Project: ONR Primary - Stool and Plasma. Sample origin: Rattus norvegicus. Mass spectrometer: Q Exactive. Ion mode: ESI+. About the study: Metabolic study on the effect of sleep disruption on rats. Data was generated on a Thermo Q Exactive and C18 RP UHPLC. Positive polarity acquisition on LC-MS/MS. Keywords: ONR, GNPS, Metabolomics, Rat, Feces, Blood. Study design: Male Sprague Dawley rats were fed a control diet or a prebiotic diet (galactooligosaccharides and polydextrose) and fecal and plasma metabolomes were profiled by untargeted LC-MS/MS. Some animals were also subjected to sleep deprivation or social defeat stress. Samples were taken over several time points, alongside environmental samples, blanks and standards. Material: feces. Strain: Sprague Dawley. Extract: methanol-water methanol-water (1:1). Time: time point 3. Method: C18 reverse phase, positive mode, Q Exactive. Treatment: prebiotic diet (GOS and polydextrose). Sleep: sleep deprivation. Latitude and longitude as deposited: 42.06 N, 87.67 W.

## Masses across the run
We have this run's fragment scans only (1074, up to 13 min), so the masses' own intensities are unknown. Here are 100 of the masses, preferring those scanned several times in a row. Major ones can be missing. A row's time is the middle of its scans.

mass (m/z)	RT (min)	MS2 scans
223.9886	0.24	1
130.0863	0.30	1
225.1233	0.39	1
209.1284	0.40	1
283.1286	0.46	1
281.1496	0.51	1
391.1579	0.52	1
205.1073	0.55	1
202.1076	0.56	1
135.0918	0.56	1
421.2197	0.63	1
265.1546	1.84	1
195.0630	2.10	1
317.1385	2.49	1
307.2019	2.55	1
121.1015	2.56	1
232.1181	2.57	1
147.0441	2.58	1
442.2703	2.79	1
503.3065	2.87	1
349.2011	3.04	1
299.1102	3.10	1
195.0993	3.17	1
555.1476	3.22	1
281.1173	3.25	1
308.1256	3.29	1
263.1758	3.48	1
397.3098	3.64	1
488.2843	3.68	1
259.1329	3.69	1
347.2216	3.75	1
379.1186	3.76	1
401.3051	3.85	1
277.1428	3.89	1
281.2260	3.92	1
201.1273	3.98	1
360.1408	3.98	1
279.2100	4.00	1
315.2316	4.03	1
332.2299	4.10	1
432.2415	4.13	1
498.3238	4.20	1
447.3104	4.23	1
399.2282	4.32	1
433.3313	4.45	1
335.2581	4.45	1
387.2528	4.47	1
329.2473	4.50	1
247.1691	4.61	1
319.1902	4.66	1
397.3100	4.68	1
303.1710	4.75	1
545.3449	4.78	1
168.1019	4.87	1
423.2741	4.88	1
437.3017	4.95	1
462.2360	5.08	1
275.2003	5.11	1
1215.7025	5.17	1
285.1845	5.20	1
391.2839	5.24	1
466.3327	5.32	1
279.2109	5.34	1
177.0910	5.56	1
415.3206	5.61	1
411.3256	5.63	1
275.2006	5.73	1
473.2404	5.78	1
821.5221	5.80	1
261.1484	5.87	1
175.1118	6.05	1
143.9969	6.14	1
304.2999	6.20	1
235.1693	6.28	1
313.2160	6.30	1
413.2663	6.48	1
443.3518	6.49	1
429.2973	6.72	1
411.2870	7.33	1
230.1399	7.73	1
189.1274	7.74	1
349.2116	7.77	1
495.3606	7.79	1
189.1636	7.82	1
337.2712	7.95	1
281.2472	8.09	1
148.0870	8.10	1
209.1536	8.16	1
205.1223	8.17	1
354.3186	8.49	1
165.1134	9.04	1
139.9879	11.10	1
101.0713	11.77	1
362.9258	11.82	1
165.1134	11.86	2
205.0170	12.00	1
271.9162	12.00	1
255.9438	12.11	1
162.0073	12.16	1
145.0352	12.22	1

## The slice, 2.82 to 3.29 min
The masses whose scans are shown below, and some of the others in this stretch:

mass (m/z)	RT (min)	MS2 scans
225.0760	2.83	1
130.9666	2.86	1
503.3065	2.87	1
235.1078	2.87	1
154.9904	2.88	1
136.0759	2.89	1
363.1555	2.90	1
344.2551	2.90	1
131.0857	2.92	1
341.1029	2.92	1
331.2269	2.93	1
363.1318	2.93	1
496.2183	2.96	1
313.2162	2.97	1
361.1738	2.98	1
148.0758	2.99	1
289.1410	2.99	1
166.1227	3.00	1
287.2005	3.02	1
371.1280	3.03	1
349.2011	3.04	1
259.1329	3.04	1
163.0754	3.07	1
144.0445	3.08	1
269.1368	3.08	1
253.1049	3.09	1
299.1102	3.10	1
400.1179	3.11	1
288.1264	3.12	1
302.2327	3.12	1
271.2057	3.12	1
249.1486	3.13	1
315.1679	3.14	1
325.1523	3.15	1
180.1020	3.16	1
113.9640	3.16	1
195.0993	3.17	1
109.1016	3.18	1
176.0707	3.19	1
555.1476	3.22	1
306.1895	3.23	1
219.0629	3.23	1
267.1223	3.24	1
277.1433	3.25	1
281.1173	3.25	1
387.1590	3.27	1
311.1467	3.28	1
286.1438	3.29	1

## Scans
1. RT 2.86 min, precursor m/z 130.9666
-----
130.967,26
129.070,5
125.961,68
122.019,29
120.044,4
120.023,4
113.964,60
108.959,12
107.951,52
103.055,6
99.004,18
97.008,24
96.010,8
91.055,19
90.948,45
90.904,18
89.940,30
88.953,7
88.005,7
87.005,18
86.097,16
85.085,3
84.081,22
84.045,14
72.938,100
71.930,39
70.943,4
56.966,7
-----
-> Likely iron adduct ion: FeC2H5NO2+.

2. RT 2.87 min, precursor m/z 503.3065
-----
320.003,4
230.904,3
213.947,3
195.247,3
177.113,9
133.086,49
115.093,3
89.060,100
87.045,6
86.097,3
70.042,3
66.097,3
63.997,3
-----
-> Likely undecaethylene glycol, OCCOCCOCCOCCOCCOCCOCCOCCOCCOCCOCCO (C22H46O12, [M+H]+). Class: Organooxygen compounds.
Possible structures for C22H46O12 [M+H]+ (probability): undecaethylene glycol, OCCOCCOCCOCCOCCOCCOCCOCCOCCOCCOCCO (0.86); something else (0.14)
Annotated peaks: 87.045 C4H7O2+; 89.060 C4H9O2+; 133.086 C6H13O3+; 177.113 C8H17O4+

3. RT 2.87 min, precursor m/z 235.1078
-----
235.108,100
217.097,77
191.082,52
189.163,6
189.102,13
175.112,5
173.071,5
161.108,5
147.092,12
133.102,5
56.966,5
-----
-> Tentatively 4-(2-hydroxyethyl)-6,7-dimethyl-1H-quinoxaline-2,3-dione, Cc1cc2[nH]c(=O)c(=O)n(CCO)c2cc1C (C12H14N2O3, [M+H]+).
Possible structures for C12H14N2O3 [M+H]+ (probability): 4-(2-hydroxyethyl)-6,7-dimethyl-1H-quinoxaline-2,3-dione, Cc1cc2[nH]c(=O)c(=O)n(CCO)c2cc1C (0.57); something else (0.43)
Annotated peaks: 133.102 C10H13+; 147.092 C9H11N2+ (loss of C3H4O3); 161.108 C10H13N2+ (loss of C2H2O3); 173.071 C10H9N2O+ (loss of C2H6O2); 189.102 C11H13N2O+ (loss of CH2O2); 191.082 C10H11N2O2+ (loss of C2H4O); 217.097 C12H13N2O2+ (loss of H2O); 235.108 precursor

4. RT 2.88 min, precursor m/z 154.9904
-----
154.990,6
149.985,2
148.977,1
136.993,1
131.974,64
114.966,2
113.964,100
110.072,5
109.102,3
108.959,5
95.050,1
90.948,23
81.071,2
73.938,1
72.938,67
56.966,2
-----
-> Likely inorganic or metal-containing ion.

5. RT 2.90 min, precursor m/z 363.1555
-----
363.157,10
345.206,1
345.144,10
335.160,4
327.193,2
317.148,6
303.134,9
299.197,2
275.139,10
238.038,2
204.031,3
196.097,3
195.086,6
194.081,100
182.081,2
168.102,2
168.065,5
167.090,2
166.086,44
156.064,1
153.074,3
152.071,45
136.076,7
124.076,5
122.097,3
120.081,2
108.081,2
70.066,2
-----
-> Ion formula probably C18H23N2O6+.
Annotated peaks: 124.076 C7H10NO+; 136.076 C8H10NO+; 152.071 C8H10NO2+; 166.086 C9H12NO2+; 168.065 C8H10NO3+; 194.081 C10H12NO3+; 275.139 C15H19N2O3+ (loss of C3H4O3); 303.134 C16H19N2O4+ (loss of C2H4O2); 345.144 C18H21N2O5+ (loss of H2O); 363.157 precursor

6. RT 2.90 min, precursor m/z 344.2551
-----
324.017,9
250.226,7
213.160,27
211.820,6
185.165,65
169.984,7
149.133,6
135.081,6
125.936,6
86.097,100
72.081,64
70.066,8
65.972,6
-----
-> Ion C17H34N3O4+, likely [M+H]+ of C17H33N3O4; structure open. Class: Polypeptides.
Possible structures for C17H33N3O4 [M+H]+ (probability): Val-Ile-Ile, CCC(C)C(NC(=O)C(NC(=O)C(N)C(C)C)C(C)CC)C(=O)O (0.06); Val-Ile-Leu, CCC(C)C(NC(=O)C(N)C(C)C)C(=O)NC(CC(C)C)C(=O)O (0.04); Val-Leu-Ile, CCC(C)C(NC(=O)C(CC(C)C)NC(=O)C(N)C(C)C)C(=O)O (0.03); something else (0.87)
Annotated peaks: 70.066 C4H8N+; 72.081 C4H10N+; 86.097 C5H12N+; 135.081 C9H11O+; 149.133 C11H17+; 185.165 C10H21N2O+; 213.160 C11H21N2O2+

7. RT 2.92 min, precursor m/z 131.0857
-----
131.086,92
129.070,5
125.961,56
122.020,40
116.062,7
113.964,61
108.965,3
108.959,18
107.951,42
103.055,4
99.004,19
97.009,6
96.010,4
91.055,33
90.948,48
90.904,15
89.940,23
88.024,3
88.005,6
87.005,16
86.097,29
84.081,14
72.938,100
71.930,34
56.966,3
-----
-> Low-mass fragments fit 91.055 C7H7+. Possible markers: 91.055 (benzyl or tropylium). Formula: undetermined. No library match.

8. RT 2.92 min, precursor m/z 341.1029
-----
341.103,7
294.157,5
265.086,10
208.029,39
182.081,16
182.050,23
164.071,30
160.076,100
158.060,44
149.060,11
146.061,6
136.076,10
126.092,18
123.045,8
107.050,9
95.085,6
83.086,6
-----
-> Low-mass fragments fit 160.076 C10H10NO+, 136.076 C8H10NO+, 126.092 C7H12NO+, 123.045 C7H7O2+, 95.085 C7H11+. Formula: undetermined. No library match.

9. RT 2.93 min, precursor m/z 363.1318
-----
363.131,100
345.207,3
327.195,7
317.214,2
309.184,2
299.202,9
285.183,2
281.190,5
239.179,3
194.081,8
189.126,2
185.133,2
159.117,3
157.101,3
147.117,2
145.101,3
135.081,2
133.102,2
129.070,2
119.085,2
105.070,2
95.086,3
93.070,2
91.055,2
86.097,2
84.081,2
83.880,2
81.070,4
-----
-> Ion formula probably C19H20N2NaO4+. Another ion of the same compound would help confirm this.
Annotated peaks: 81.070 C6H9+; 84.081 C5H10N+; 86.097 C5H12N+; 91.055 C7H7+; 93.070 C7H9+; 95.086 C7H11+; 105.070 C8H9+; 119.085 C9H11+; 129.070 C10H9+; 133.102 C10H13+; 135.081 C9H11O+; 145.101 C11H13+; 147.117 C11H15+; 157.101 C12H13+; 159.117 C12H15+; 185.133 C14H17+; 194.081 C10H12NO3+; 363.131 precursor

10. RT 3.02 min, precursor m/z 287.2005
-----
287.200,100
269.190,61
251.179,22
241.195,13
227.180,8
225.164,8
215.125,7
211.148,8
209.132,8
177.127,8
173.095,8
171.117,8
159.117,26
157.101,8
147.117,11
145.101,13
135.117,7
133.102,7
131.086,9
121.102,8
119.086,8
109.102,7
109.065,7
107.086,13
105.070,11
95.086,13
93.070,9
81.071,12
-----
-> Ion formula C19H27O2+; adduct and structure open.
Possible structures for C19H26O2 [M+H]+ (probability): CC12CCC3C(CC=C4CCCCC43C)C1CC(=O)C2=O (0.06); CC12CCC3C(CC=C4CCCC(=O)C43C)C1CCC2=O (0.04); something else (0.90)
Annotated peaks: 81.071 C6H9+; 93.070 C7H9+; 95.086 C7H11+; 105.070 C8H9+; 107.086 C8H11+; 109.065 C7H9O+; 109.102 C8H13+; 119.086 C9H11+; 121.102 C9H13+; 131.086 C10H11+; 133.102 C10H13+; 135.117 C10H15+; 145.101 C11H13+; 147.117 C11H15+; 157.101 C12H13+; 159.117 C12H15+; 171.117 C13H15+; 173.095 C12H13O+; 177.127 C12H17O+; 209.132 C16H17+; 211.148 C16H19+ (loss of C3H8O2); 225.164 C17H21+ (loss of C2H6O2); 227.180 C17H23+ (loss of C2H4O2); 241.195 C18H25+ (loss of CH2O2); 251.179 C19H23+ (loss of 2 H2O); 269.190 C19H25O+ (loss of H2O); 287.200 precursor

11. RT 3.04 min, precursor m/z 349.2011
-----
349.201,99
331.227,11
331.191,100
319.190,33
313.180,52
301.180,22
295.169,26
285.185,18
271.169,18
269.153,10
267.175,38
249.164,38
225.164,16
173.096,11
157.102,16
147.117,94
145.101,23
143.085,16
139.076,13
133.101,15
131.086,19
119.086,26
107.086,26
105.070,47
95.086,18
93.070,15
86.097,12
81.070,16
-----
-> Precursor ion composition C20H29O5+; no structure assigned.
Annotated peaks: 81.070 C6H9+; 93.070 C7H9+; 95.086 C7H11+; 105.070 C8H9+; 107.086 C8H11+; 119.086 C9H11+; 131.086 C10H11+; 133.101 C10H13+; 139.076 C8H11O2+; 143.085 C11H11+; 145.101 C11H13+; 147.117 C11H15+; 157.102 C12H13+; 173.096 C12H13O+; 225.164 C17H21+; 249.164 C19H21+; 267.175 C19H23O+; 269.153 C18H21O2+; 271.169 C18H23O2+ (loss of C2H6O3); 285.185 C19H25O2+ (loss of CH2O2 + H2O); 295.169 C20H23O2+ (loss of 3 H2O); 301.180 C19H25O3+ (loss of CH4O2); 313.180 C20H25O3+ (loss of 2 H2O); 331.191 C20H27O4+ (loss of H2O); 349.201 precursor

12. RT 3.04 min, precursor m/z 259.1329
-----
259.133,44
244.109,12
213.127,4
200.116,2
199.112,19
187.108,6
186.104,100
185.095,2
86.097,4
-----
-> Ion formula C16H19O3+; adduct and structure open.
Annotated peaks: 186.104 C13H14O+•; 199.112 C14H15O+ (loss of C2H4O2); 244.109 C15H16O3+•; 259.133 precursor

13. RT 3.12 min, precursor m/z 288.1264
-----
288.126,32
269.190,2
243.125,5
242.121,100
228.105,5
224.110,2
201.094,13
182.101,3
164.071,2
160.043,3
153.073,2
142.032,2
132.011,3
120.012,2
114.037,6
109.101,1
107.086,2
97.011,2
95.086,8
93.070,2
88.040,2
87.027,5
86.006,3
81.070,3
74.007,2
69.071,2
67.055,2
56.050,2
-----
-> Ion formula C13H22NO4S+; adduct and structure open. Class: Carboxylic acids and derivatives.
Annotated peaks: 87.027 C4H7S+; 95.086 C7H11+; 114.037 C5H8NS+; 201.094 C10H17O2S+ (loss of C3H5NO2); 228.105 C11H18NO2S+ (loss of C2H4O2); 242.121 C12H20NO2S+ (loss of CH2O2); 288.126 precursor

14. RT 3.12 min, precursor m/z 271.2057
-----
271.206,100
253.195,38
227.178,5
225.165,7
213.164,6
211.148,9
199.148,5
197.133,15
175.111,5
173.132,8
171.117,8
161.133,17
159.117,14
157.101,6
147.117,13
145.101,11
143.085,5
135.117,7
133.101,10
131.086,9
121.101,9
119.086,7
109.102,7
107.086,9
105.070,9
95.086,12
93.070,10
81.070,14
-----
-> Ion formula C19H27O+; adduct and structure open. Class: Steroids and steroid derivatives.
Annotated peaks: 81.070 C6H9+; 93.070 C7H9+; 95.086 C7H11+; 105.070 C8H9+; 107.086 C8H11+; 109.102 C8H13+; 119.086 C9H11+; 121.101 C9H13+; 131.086 C10H11+; 133.101 C10H13+; 135.117 C10H15+; 143.085 C11H11+; 145.101 C11H13+; 147.117 C11H15+; 157.101 C12H13+; 159.117 C12H15+; 161.133 C12H17+; 171.117 C13H15+; 173.132 C13H17+ (loss of C6H10O); 175.111 C12H15O+ (loss of C7H12); 197.133 C15H17+ (loss of C4H10O); 199.148 C15H19+ (loss of C4H8O); 211.148 C16H19+ (loss of C3H8O); 213.164 C16H21+ (loss of C3H6O); 225.165 C17H21+ (loss of C2H6O); 253.195 C19H25+ (loss of H2O); 271.206 precursor

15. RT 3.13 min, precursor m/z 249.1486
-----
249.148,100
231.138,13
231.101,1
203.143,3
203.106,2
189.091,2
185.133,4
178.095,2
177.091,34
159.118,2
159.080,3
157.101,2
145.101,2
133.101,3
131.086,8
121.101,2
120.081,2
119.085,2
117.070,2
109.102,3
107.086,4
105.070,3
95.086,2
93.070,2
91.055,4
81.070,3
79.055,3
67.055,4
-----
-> Ion C15H21O3+, likely [M+H]+ of C15H20O3; structure open.
Annotated peaks: 67.055 C5H7+; 79.055 C6H7+; 81.070 C6H9+; 91.055 C7H7+; 93.070 C7H9+; 95.086 C7H11+; 105.070 C8H9+; 107.086 C8H11+; 109.102 C8H13+; 117.070 C9H9+; 119.085 C9H11+; 121.101 C9H13+; 131.086 C10H11+; 133.101 C10H13+; 145.101 C11H13+; 157.101 C12H13+ (loss of C3H8O3); 159.080 C11H11O+ (loss of C4H10O2); 159.118 C12H15+ (loss of C3H6O3); 177.091 C11H13O2+ (loss of C4H8O); 185.133 C14H17+ (loss of CH2O2 + H2O); 189.091 C12H13O2+ (loss of C3H8O); 203.143 C14H19O+ (loss of CH2O2); 231.138 C15H19O2+ (loss of H2O); 249.148 precursor

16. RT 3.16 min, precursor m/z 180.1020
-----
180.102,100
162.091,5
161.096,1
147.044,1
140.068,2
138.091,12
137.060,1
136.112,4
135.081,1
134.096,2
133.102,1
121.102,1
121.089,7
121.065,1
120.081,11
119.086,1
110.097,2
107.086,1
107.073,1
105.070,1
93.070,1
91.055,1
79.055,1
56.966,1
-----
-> Ion formula C10H14NO2+; adduct and structure open.
Annotated peaks: 79.055 C6H7+; 91.055 C7H7+ (loss of C3H7NO2); 93.070 C7H9+ (loss of C3H5NO2); 105.070 C8H9+ (loss of C2H5NO2); 107.086 C8H11+ (loss of C2H3NO2); 110.097 C7H12N+ (loss of C3H2O2); 119.086 C9H11+ (loss of CH3NO2); 120.081 C8H10N+ (loss of C2H4O2); 121.065 C8H9O+ (loss of C2H5NO); 121.089 C8H11N+•; 121.102 C9H13+ (loss of CHNO2); 134.096 C9H12N+ (loss of CH2O2); 135.081 C9H11O+ (loss of CH3NO); 136.112 C9H14N+ (loss of CO2); 137.060 C8H9O2+ (loss of C2H5N); 138.091 C8H12NO+ (loss of C2H2O); 162.091 C10H12NO+ (loss of H2O); 180.102 precursor

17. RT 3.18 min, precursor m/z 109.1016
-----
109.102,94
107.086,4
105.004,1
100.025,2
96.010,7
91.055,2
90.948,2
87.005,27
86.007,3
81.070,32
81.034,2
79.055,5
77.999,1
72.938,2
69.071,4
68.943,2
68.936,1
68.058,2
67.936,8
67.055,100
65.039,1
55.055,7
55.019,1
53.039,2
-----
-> Ion formula C8H13+; adduct and structure open.
Annotated peaks: 55.055 C4H7+ (loss of C4H6); 67.055 C5H7+ (loss of C3H6); 69.071 C5H9+ (loss of C3H4); 79.055 C6H7+ (loss of C2H6); 81.070 C6H9+ (loss of C2H4); 109.102 precursor

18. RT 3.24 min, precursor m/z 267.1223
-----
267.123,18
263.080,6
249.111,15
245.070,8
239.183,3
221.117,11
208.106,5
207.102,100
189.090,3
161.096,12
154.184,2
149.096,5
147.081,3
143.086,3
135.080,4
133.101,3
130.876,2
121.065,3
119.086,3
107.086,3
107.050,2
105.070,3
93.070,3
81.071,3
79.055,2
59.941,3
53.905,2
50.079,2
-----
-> Ion formula C14H19O5+; adduct and structure open. Another ion of the same compound would help confirm this.
Annotated peaks: 149.096 C10H13O+; 161.096 C11H13O+; 207.102 C12H15O3+ (loss of C2H4O2); 221.117 C13H17O3+ (loss of CH2O2); 267.123 precursor

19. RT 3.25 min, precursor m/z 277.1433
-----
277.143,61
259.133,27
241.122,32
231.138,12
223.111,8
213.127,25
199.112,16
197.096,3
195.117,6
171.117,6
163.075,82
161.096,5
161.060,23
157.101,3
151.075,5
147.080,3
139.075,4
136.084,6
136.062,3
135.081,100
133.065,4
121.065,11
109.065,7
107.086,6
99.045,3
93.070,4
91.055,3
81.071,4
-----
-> Ion formula C16H21O4+; adduct and structure open.
Annotated peaks: 93.070 C7H9+; 107.086 C8H11+; 109.065 C7H9O+; 121.065 C8H9O+; 133.065 C9H9O+; 135.081 C9H11O+; 139.075 C8H11O2+; 151.075 C9H11O2+; 161.060 C10H9O2+; 161.096 C11H13O+; 163.075 C10H11O2+; 171.117 C13H15+; 195.117 C15H15+; 199.112 C14H15O+ (loss of C2H6O3); 213.127 C15H17O+ (loss of CH2O2 + H2O); 223.111 C16H15O+ (loss of 3 H2O); 231.138 C15H19O2+ (loss of CH2O2); 241.122 C16H17O2+ (loss of 2 H2O); 259.133 C16H19O3+ (loss of H2O); 277.143 precursor

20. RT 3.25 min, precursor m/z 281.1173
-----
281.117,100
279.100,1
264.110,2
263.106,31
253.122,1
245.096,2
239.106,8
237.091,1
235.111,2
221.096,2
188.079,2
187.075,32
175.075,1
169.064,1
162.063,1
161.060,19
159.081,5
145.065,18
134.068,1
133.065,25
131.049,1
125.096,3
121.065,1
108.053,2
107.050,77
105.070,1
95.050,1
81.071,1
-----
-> Ion formula C18H17O3+; adduct and structure open.
Annotated peaks: 107.050 C7H7O+; 133.065 C9H9O+; 145.065 C10H9O+; 159.081 C11H11O+; 161.060 C10H9O2+; 187.075 C12H11O2+ (loss of C6H6O); 239.106 C16H15O2+ (loss of C2H2O); 263.106 C18H15O2+ (loss of H2O); 281.117 precursor

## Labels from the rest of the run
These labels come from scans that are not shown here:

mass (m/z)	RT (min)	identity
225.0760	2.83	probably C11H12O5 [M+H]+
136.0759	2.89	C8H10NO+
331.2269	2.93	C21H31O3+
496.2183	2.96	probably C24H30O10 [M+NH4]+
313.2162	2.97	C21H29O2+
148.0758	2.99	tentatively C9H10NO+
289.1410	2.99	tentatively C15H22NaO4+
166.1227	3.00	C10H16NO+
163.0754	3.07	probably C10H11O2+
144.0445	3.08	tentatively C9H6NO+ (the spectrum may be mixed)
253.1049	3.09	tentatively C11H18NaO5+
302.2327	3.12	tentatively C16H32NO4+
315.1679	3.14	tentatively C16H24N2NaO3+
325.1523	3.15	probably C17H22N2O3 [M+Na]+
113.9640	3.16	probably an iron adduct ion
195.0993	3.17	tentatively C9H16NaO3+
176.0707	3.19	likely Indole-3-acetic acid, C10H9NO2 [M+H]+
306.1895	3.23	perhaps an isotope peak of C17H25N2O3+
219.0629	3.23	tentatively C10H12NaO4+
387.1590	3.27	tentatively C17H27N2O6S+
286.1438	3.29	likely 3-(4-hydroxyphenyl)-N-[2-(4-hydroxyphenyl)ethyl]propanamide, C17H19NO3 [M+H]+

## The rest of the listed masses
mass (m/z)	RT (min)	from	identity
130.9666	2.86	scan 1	probably an iron adduct ion
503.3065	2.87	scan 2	likely undecaethylene glycol, C22H46O12 [M+H]+, usually a lab contaminant
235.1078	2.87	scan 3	tentatively 4-(2-hydroxyethyl)-6,7-dimethyl-1H-quinoxaline-2,3-dione, C12H14N2O3 [M+H]+
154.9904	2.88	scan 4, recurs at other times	probably an inorganic or metal-containing ion (perhaps background, or a peak's tail)
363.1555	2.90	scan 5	tentatively C18H23N2O6+
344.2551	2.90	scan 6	probably C17H33N3O4 [M+H]+
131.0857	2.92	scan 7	no label
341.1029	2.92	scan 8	no label
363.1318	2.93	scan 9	tentatively C19H20N2NaO4+
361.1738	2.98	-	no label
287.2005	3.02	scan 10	C19H27O2+
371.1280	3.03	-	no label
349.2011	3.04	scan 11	C20H29O5+
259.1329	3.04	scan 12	C16H19O3+
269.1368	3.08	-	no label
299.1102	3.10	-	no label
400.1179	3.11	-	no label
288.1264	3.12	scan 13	C13H22NO4S+
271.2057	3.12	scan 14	C19H27O+, in a PEG-type series, so probably a contaminant
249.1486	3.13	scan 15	probably C15H20O3 [M+H]+
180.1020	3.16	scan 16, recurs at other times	C10H14NO2+ (perhaps background, or a peak's tail)
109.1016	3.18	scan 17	C8H13+
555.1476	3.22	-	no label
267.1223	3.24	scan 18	probably C14H19O5+
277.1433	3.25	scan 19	C16H21O4+
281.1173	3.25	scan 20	C18H17O3+
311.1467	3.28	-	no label